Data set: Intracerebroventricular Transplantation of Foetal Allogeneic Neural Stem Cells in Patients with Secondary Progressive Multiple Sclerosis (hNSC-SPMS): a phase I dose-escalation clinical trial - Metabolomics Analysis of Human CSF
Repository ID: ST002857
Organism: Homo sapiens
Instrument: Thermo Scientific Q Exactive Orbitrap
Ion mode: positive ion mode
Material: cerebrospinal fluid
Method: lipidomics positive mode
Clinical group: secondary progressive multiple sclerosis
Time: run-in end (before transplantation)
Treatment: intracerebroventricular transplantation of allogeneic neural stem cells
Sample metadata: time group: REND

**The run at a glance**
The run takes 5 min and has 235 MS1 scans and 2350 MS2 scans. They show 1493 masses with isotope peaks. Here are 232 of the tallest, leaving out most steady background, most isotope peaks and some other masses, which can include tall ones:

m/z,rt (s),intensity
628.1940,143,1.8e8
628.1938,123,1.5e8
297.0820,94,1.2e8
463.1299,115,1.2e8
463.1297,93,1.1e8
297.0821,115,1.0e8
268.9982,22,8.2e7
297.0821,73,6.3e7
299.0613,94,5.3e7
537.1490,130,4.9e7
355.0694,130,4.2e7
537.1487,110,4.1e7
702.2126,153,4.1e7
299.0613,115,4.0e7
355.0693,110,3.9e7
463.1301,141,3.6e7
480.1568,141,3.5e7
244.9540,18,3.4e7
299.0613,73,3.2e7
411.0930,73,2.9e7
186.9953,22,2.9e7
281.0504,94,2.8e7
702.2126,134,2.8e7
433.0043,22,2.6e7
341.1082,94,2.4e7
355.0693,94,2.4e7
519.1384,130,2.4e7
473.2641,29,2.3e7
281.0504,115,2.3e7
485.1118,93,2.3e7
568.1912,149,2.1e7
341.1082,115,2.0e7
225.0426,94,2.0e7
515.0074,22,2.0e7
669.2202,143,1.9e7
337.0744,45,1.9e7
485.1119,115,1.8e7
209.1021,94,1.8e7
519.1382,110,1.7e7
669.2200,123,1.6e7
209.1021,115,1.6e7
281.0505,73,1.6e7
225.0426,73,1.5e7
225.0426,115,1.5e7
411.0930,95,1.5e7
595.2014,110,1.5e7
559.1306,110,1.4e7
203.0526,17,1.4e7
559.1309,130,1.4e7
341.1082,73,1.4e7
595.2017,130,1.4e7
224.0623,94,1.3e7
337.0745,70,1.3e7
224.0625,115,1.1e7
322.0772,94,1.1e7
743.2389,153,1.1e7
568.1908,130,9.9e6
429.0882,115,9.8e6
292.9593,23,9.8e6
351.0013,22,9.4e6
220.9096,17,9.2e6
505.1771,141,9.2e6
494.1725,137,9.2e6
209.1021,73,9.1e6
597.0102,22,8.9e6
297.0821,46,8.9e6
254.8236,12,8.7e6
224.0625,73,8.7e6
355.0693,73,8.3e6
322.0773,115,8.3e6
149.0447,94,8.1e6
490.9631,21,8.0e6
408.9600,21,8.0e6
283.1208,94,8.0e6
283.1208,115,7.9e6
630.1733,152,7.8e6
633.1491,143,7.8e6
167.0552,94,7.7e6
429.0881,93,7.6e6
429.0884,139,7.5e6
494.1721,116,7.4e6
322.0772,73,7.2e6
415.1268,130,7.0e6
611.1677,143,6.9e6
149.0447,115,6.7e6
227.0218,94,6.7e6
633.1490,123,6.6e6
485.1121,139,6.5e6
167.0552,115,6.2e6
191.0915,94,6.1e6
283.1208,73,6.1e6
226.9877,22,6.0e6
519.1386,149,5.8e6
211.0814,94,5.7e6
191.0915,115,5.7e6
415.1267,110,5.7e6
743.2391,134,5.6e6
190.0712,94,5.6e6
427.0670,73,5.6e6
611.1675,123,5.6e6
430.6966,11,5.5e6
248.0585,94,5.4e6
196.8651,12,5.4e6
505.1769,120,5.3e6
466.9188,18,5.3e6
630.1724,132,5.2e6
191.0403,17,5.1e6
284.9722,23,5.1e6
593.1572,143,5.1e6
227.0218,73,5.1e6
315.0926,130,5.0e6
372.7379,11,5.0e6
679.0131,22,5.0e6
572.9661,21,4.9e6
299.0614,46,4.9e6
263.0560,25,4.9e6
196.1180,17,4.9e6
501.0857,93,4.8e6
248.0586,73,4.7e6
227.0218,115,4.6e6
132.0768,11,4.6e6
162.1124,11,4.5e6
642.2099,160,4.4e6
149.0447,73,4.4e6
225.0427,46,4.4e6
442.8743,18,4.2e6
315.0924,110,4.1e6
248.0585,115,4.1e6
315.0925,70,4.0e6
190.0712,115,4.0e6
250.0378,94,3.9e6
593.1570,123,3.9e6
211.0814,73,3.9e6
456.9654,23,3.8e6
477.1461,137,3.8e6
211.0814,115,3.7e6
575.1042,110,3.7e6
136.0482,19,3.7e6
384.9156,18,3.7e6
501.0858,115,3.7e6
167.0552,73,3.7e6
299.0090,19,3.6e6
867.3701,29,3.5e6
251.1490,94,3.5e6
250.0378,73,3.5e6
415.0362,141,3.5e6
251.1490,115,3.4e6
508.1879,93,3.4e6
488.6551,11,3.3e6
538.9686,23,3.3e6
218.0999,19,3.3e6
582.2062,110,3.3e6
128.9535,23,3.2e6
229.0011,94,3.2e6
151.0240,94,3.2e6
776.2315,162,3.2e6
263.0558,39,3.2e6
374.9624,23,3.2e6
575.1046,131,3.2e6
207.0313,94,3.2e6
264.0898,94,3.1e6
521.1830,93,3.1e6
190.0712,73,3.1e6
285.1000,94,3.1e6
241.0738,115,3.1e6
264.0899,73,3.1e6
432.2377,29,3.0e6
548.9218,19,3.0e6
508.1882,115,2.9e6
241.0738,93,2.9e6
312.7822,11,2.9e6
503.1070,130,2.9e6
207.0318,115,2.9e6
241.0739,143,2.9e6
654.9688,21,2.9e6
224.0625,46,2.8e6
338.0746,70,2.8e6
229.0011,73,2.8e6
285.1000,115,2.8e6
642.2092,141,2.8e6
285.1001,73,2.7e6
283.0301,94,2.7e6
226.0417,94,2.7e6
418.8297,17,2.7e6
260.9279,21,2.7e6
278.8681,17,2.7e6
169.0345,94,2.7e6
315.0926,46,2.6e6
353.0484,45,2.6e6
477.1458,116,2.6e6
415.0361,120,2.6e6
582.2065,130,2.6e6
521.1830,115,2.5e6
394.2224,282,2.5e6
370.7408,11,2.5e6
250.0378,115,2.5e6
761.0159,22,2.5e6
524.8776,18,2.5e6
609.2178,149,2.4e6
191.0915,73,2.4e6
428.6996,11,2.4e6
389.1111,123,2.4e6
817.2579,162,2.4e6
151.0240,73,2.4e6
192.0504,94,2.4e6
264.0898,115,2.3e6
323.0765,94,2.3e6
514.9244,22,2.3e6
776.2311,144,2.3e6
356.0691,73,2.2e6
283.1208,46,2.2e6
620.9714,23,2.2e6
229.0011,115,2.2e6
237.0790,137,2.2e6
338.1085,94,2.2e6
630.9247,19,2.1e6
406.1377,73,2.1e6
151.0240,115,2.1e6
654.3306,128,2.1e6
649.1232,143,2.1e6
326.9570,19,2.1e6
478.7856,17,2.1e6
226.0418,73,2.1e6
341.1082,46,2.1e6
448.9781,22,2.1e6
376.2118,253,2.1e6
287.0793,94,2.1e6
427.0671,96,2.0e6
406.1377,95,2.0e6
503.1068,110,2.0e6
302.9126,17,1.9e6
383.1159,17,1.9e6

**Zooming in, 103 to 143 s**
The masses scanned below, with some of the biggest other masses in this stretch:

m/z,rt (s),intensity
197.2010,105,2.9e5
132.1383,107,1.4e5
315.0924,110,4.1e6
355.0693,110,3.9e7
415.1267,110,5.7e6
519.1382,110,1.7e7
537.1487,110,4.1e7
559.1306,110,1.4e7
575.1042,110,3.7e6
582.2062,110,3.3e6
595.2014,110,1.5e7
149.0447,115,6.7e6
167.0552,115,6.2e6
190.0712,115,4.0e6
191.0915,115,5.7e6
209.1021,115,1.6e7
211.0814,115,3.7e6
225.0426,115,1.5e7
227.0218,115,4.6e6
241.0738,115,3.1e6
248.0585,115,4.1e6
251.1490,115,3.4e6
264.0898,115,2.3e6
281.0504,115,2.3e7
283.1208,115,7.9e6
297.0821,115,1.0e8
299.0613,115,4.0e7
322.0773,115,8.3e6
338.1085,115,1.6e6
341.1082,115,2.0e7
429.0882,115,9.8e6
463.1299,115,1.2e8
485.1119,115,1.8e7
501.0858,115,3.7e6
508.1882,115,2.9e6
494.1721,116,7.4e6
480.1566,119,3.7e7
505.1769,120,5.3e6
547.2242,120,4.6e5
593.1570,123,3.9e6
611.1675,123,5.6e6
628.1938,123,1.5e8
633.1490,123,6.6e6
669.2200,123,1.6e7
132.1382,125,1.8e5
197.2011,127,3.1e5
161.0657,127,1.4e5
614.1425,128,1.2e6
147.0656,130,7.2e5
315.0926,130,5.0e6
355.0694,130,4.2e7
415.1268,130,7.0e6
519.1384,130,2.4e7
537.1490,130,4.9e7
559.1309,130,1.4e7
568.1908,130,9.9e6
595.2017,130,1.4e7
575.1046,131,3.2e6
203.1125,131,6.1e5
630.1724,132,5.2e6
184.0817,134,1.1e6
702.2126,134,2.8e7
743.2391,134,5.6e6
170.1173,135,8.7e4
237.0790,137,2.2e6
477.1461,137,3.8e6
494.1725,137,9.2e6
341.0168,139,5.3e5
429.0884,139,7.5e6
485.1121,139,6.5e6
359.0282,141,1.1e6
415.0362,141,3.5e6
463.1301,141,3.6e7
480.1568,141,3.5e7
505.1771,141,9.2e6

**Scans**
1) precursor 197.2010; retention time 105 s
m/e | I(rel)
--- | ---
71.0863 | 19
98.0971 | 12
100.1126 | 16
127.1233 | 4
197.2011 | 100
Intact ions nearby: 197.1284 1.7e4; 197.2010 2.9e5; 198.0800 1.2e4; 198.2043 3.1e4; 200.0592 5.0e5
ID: The ion is C12H25N2+.
Fragment ions:
- 197.2011 = C12H25N2+ (precursor)
- 127.1233 = C7H15N2+ loss of C5H10
- 100.1126 = C6H14N+ loss of C6H11N
- 98.0971 = C6H12N+ loss of C6H13N
- 71.0863 = C5H11+

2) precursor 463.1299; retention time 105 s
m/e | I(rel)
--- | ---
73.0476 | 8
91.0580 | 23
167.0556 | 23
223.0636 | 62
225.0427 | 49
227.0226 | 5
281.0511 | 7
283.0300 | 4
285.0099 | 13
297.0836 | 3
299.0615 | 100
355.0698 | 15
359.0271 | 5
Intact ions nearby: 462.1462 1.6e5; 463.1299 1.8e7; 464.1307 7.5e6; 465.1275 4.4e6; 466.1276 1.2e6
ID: Reads as siloxane background ion.

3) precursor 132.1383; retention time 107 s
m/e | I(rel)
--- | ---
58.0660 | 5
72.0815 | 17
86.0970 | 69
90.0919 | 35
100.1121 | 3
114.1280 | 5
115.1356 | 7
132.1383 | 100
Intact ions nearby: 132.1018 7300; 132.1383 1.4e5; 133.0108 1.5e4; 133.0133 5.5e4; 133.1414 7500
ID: The ion is C7H18NO+. Likely class: Organonitrogen compounds.
Fragment ions:
- 132.1383 = C7H18NO+ (precursor)
- 114.1280 = C7H16N+ loss of H2O
- 100.1121 = C6H14N+ loss of CH4O
- 90.0919 = C4H12NO+ loss of C3H6
- 86.0970 = C5H12N+ loss of C2H6O
- 72.0815 = C4H10N+ loss of C3H8O
- 58.0660 = C3H8N+ loss of C4H10O

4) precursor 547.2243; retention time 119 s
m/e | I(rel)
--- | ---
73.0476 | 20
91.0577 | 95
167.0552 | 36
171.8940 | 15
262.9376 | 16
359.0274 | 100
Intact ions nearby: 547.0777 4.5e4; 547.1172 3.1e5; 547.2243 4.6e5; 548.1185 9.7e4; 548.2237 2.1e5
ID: Reads as siloxane background ion.

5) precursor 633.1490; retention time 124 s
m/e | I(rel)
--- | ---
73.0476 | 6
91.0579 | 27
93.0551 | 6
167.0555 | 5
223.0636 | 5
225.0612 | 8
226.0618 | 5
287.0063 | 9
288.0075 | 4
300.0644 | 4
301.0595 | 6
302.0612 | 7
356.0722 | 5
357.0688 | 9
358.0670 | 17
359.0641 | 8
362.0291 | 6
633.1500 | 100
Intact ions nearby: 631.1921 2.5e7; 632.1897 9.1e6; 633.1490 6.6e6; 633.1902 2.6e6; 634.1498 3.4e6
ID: Formula: undetermined. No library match.

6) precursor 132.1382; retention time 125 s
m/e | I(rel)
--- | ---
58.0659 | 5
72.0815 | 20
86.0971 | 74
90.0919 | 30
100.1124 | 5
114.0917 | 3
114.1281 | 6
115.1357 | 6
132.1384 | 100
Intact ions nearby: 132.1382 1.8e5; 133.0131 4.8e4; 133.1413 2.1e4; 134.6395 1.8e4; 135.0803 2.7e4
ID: The ion is C7H18NO+. Likely class: Organonitrogen compounds.
Fragment ions:
- 132.1384 = C7H18NO+ (precursor)
- 114.1281 = C7H16N+ loss of H2O
- 100.1124 = C6H14N+ loss of CH4O
- 90.0919 = C4H12NO+ loss of C3H6
- 86.0971 = C5H12N+ loss of C2H6O
- 72.0815 = C4H10N+ loss of C3H8O
- 58.0659 = C3H8N+ loss of C4H10O

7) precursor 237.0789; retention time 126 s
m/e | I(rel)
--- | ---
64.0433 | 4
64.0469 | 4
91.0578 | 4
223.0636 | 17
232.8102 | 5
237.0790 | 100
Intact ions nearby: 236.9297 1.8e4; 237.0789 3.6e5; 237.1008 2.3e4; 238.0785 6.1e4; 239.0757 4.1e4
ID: Reads as siloxane background ion. A better scan would help confirm this.

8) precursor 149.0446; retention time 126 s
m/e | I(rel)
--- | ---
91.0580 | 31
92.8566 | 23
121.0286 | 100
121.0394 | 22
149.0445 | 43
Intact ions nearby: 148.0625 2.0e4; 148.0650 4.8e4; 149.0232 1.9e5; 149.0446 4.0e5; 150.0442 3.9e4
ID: Best ion formula, uncertain: C5H9O5+. A better scan would help confirm this.

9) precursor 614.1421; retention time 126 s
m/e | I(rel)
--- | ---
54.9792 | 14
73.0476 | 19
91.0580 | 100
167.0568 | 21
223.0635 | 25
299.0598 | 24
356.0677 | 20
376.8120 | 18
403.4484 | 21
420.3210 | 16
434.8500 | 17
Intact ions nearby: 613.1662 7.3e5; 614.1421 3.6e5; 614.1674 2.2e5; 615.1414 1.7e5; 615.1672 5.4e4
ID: Reads as siloxane background ion. A better scan would help confirm this.

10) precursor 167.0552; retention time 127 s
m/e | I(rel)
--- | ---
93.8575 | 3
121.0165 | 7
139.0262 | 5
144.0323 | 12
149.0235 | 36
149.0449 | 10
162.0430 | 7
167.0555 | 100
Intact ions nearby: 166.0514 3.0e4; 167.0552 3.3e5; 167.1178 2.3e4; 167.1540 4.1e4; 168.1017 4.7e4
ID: The ion is C5H11O6+. A better scan would help confirm this.

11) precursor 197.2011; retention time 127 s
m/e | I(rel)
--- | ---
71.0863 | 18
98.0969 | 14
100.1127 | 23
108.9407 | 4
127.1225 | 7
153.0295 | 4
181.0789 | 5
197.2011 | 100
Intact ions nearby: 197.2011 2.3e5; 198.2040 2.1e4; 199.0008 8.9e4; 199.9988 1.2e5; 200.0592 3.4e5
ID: The ion is C12H25N2+.
Fragment ions:
- 197.2011 = C12H25N2+ (precursor)
- 127.1225 = C7H15N2+ loss of C5H10
- 100.1127 = C6H14N+ loss of C6H11N
- 98.0969 = C6H12N+ loss of C6H13N
- 71.0863 = C5H11+

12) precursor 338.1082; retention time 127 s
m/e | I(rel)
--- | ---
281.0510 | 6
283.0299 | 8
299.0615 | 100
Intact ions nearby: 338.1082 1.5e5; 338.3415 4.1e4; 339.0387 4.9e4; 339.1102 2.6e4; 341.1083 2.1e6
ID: Reads as siloxane background ion.

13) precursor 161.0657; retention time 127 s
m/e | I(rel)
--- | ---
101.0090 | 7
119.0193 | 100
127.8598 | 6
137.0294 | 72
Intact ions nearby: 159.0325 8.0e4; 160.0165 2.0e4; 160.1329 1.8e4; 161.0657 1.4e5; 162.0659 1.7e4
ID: Probably not a sample metabolite as such: magnesium adduct ion, MgC5H13O4+.

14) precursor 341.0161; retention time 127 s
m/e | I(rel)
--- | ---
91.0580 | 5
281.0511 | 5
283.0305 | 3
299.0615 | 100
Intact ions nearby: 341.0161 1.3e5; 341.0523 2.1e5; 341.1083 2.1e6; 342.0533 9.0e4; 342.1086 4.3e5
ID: Reads as siloxane background ion. The spectrum may be mixed.

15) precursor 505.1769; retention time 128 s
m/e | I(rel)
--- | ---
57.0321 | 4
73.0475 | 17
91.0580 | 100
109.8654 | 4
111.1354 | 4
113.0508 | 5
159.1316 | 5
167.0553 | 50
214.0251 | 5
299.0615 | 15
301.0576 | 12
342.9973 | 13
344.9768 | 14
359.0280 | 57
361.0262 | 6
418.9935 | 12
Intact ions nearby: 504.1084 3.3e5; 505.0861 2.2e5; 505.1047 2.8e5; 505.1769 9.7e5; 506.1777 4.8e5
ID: Reads as siloxane background ion.

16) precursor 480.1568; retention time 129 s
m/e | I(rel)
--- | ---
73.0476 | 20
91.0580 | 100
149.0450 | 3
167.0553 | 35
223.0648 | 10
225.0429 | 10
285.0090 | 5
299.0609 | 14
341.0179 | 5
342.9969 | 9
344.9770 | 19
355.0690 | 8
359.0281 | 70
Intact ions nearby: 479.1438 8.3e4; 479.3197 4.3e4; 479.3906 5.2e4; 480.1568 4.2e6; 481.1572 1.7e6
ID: Reads as siloxane background ion.

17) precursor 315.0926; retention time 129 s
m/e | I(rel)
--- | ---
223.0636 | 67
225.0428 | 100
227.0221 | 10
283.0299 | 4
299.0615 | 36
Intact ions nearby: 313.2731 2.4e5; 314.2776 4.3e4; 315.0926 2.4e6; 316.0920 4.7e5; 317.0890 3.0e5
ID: Reads as siloxane background ion.

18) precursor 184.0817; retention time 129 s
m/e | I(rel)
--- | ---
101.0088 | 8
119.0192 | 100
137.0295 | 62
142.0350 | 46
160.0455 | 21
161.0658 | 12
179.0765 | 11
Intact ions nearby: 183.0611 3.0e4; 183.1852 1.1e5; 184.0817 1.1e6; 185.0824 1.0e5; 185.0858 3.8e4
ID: Probably not a sample metabolite as such: magnesium adduct ion, MgC7H14NO3+.

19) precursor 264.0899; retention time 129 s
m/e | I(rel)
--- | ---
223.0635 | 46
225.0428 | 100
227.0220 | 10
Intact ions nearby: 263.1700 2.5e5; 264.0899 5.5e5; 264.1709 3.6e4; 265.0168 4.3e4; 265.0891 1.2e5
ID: Reads as siloxane background ion.

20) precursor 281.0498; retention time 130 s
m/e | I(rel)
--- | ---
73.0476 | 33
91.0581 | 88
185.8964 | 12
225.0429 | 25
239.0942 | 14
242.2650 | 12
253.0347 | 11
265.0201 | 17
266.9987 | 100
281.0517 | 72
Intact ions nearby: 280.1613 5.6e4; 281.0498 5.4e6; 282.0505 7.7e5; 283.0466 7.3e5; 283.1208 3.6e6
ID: Reads as siloxane background ion.

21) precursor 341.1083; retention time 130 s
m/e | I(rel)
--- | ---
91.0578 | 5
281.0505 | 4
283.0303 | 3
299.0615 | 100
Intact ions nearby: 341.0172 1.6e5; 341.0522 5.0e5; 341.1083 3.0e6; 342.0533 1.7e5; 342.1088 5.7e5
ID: Reads as siloxane background ion.

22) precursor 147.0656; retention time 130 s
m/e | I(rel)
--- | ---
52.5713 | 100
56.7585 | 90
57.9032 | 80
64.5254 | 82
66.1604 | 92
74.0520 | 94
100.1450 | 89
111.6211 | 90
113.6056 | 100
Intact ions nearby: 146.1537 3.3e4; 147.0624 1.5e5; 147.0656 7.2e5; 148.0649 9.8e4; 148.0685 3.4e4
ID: The ion is C6H11O4+. A better scan would help confirm this. Much of the strong signal is not assigned to this ion.

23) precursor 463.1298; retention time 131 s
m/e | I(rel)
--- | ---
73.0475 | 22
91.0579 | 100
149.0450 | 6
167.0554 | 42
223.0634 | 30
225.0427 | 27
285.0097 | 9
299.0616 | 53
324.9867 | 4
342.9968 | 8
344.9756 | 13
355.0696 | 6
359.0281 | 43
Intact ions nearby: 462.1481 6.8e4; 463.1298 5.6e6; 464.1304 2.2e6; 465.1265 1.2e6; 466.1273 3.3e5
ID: Reads as siloxane background ion.

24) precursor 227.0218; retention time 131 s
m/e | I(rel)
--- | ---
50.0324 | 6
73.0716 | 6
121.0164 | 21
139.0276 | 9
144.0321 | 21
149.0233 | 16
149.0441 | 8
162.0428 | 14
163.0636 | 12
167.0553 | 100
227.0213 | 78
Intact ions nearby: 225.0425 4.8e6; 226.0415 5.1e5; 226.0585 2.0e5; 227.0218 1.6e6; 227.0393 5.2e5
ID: Reads as siloxane background ion.

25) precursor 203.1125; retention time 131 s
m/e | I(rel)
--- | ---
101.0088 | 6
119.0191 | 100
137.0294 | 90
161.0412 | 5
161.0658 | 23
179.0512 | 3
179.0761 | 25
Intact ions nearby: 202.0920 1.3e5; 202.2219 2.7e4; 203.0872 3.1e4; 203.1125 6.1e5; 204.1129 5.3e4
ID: Probably not a sample metabolite as such: magnesium adduct ion, MgC8H19O4+.

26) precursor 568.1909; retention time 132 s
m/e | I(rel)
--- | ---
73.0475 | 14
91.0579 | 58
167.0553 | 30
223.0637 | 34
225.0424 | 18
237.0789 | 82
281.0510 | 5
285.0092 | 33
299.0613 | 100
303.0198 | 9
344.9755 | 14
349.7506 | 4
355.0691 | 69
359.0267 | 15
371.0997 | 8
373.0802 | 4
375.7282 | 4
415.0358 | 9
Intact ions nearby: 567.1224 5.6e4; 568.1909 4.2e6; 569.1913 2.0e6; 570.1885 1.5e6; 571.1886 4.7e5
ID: Reads as siloxane background ion.

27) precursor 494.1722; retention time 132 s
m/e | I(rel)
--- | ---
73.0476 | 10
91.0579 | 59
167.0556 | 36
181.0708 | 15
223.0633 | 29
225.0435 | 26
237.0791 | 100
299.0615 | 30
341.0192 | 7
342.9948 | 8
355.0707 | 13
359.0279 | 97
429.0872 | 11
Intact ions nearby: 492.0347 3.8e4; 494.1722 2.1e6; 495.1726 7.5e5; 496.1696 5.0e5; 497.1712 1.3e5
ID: Reads as siloxane background ion.

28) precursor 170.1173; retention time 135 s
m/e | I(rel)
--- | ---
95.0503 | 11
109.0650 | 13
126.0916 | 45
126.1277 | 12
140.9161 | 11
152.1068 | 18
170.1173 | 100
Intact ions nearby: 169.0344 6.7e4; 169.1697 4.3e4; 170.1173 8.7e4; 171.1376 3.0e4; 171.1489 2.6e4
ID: The ion is C9H16NO2+.
Fragment ions:
- 170.1173 = C9H16NO2+ (precursor)
- 152.1068 = C9H14NO+ loss of H2O
- 126.1277 = C8H16N+ loss of CO2
- 126.0916 = C7H12NO+ loss of C2H4O
- 109.0650 = C7H9O+ loss of C2H7NO
- 95.0503 = C6H7O+ loss of C3H9NO

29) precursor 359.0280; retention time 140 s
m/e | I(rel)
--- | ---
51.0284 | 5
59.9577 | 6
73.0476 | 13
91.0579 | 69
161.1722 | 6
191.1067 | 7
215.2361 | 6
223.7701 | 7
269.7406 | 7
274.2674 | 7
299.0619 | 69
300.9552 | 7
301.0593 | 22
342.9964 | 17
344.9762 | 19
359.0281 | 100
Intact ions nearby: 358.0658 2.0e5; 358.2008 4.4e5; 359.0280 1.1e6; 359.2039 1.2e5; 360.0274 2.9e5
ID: Reads as siloxane background ion.

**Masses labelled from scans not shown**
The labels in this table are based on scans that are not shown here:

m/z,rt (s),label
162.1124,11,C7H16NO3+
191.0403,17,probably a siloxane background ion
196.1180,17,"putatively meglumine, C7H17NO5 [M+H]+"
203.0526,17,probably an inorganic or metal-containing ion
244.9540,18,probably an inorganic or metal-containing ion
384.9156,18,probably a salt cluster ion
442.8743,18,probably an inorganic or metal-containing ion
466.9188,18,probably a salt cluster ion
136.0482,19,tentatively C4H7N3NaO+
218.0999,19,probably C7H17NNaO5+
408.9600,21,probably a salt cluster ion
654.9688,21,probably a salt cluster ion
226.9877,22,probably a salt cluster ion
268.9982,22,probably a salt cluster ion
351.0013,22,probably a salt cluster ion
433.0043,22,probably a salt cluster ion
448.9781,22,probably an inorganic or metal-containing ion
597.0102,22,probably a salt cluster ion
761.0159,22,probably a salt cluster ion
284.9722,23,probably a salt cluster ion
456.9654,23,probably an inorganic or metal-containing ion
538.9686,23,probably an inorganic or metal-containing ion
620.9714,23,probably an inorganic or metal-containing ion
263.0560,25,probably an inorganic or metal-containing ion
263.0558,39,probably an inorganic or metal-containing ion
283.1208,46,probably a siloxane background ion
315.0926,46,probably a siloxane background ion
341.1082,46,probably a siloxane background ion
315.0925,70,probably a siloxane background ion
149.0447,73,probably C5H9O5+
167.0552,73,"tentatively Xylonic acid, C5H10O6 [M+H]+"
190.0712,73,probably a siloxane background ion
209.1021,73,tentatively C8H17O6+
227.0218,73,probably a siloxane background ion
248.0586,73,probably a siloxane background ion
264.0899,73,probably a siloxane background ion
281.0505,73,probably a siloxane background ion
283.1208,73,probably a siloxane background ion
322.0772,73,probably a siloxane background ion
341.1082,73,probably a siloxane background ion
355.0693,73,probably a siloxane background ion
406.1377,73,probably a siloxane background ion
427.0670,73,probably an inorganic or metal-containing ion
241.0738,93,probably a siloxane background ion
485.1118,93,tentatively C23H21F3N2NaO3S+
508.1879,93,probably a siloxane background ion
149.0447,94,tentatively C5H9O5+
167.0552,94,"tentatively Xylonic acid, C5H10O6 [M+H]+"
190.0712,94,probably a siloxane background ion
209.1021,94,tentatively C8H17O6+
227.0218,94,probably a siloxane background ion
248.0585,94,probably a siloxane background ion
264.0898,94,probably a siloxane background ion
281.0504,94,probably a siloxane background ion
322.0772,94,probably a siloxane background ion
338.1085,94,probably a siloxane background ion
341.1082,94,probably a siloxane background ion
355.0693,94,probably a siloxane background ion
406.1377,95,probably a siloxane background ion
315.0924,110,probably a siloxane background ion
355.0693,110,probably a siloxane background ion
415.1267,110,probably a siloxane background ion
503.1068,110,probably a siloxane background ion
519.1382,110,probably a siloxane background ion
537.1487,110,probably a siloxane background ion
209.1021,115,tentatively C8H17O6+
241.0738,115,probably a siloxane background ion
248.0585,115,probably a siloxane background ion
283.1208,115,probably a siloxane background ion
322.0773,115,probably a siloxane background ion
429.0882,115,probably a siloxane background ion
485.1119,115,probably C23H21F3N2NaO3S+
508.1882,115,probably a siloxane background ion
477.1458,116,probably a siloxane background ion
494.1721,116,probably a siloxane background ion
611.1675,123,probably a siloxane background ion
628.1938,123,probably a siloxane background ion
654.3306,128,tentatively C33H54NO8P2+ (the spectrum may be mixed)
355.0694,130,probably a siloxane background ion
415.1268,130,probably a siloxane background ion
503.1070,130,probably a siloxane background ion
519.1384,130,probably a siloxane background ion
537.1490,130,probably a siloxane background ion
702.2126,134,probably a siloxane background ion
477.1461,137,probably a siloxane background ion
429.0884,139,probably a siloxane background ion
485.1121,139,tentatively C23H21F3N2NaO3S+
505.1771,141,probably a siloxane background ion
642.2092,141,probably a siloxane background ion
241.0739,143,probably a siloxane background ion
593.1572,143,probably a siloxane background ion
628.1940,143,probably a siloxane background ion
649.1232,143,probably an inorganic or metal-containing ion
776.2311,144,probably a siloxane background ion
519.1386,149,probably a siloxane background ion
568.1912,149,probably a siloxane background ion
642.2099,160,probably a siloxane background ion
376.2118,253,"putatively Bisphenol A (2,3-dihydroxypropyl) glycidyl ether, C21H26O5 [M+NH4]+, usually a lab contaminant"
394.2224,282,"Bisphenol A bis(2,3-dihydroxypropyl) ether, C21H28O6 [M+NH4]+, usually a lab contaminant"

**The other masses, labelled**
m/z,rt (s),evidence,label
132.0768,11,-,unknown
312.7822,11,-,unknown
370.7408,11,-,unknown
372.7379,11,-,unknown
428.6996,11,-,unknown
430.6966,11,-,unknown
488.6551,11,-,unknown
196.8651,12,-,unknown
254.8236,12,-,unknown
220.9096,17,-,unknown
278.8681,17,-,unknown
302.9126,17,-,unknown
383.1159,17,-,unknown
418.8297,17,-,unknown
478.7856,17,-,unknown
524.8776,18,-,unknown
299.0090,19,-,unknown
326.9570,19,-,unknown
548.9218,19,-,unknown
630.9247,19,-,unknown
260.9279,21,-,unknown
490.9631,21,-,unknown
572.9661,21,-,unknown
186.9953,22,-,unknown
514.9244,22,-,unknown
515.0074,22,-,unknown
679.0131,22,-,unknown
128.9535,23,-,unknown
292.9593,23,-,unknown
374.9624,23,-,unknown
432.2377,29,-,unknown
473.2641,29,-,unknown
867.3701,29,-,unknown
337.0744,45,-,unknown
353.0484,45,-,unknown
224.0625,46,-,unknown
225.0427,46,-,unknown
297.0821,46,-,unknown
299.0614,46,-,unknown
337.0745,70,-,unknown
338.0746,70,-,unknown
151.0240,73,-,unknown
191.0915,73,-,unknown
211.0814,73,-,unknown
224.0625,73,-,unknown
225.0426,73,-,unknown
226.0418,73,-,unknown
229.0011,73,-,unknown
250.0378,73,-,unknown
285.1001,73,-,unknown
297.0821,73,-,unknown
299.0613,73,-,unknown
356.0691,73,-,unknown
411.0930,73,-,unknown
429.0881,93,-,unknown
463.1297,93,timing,probably [M+H]+ of the molecule that gives 485.1118 (tentatively C23H21F3N2O3S)
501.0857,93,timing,probably [M+K]+ of the molecule that gives 485.1118 (tentatively C23H21F3N2O3S)
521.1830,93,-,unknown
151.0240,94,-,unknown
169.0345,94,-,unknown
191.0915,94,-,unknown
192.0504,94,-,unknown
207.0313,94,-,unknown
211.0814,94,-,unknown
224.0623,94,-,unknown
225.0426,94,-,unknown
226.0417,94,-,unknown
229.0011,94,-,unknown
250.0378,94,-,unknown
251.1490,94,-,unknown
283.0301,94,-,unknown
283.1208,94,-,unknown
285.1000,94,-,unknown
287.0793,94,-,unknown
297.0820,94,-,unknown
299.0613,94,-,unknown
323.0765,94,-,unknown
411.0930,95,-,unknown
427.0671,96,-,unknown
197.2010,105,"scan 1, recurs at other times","C12H25N2+ (perhaps background, or a peak's tail)"
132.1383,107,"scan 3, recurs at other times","C7H18NO+ (perhaps background, or a peak's tail)"
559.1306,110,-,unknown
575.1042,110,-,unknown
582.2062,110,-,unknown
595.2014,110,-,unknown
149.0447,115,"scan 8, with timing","C5H9O5+, probably an in-source fragment of the molecule that gives 167.0552 (C5H11O6+)"
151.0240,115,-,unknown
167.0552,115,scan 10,probably C5H11O6+
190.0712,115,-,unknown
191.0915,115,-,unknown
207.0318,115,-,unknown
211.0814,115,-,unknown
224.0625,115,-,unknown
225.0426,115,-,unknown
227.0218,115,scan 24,probably a siloxane background ion
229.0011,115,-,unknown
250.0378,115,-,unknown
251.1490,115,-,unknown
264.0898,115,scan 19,probably a siloxane background ion
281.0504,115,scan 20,probably a siloxane background ion
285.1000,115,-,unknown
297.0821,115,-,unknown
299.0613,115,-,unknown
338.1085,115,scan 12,probably a siloxane background ion
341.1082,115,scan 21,probably a siloxane background ion
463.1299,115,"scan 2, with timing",probably [M+H]+ of the molecule that gives 485.1119 (C23H21F3N2O3S)
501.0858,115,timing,probably [M+K]+ of the molecule that gives 485.1119 (C23H21F3N2O3S)
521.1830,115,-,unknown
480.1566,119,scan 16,probably a siloxane background ion
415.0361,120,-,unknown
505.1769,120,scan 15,probably a siloxane background ion
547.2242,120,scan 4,probably a siloxane background ion
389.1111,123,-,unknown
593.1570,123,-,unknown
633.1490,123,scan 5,unknown
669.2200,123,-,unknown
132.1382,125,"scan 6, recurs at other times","C7H18NO+ (perhaps background, or a peak's tail)"
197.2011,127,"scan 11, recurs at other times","C12H25N2+ (perhaps background, or a peak's tail)"
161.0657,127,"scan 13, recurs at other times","probably a magnesium adduct ion (perhaps background, or a peak's tail)"
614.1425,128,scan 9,probably a siloxane background ion
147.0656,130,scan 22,probably C6H11O4+ (the spectrum may be mixed)
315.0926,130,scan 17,probably a siloxane background ion
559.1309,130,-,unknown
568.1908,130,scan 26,probably a siloxane background ion
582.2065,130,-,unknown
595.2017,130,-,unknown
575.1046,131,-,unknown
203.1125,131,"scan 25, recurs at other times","probably a magnesium adduct ion (perhaps background, or a peak's tail)"
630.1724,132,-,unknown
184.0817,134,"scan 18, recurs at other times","probably a magnesium adduct ion (perhaps background, or a peak's tail)"
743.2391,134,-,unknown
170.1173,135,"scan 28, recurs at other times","C9H16NO2+ (perhaps background, or a peak's tail)"
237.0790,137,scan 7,probably a siloxane background ion
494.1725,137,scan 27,probably a siloxane background ion
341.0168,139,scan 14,probably a siloxane background ion
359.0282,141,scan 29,probably a siloxane background ion
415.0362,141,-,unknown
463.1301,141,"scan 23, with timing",probably [M+H]+ of the molecule that gives 485.1121 (tentatively C23H21F3N2O3S)
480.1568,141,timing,probably [M+NH4]+ of the molecule that gives 485.1121 (tentatively C23H21F3N2O3S)
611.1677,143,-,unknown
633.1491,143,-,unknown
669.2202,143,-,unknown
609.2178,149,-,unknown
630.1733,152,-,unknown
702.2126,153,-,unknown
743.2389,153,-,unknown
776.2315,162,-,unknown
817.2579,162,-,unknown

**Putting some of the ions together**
- At 93 s, 3 masses probably come from one molecule, C23H21F3N2O3S: 485.1118 [M+Na]+, 463.1297 [M+H]+ and 501.0857 [M+K]+.
- At 115 s, 3 masses probably come from one molecule, C23H21F3N2O3S: 485.1119 [M+Na]+, 463.1299 [M+H]+ and 501.0858 [M+K]+.
- At 139 s, 3 masses probably come from one molecule, C23H21F3N2O3S: 485.1121 [M+Na]+, 463.1301 [M+H]+ and 480.1568 [M+NH4]+.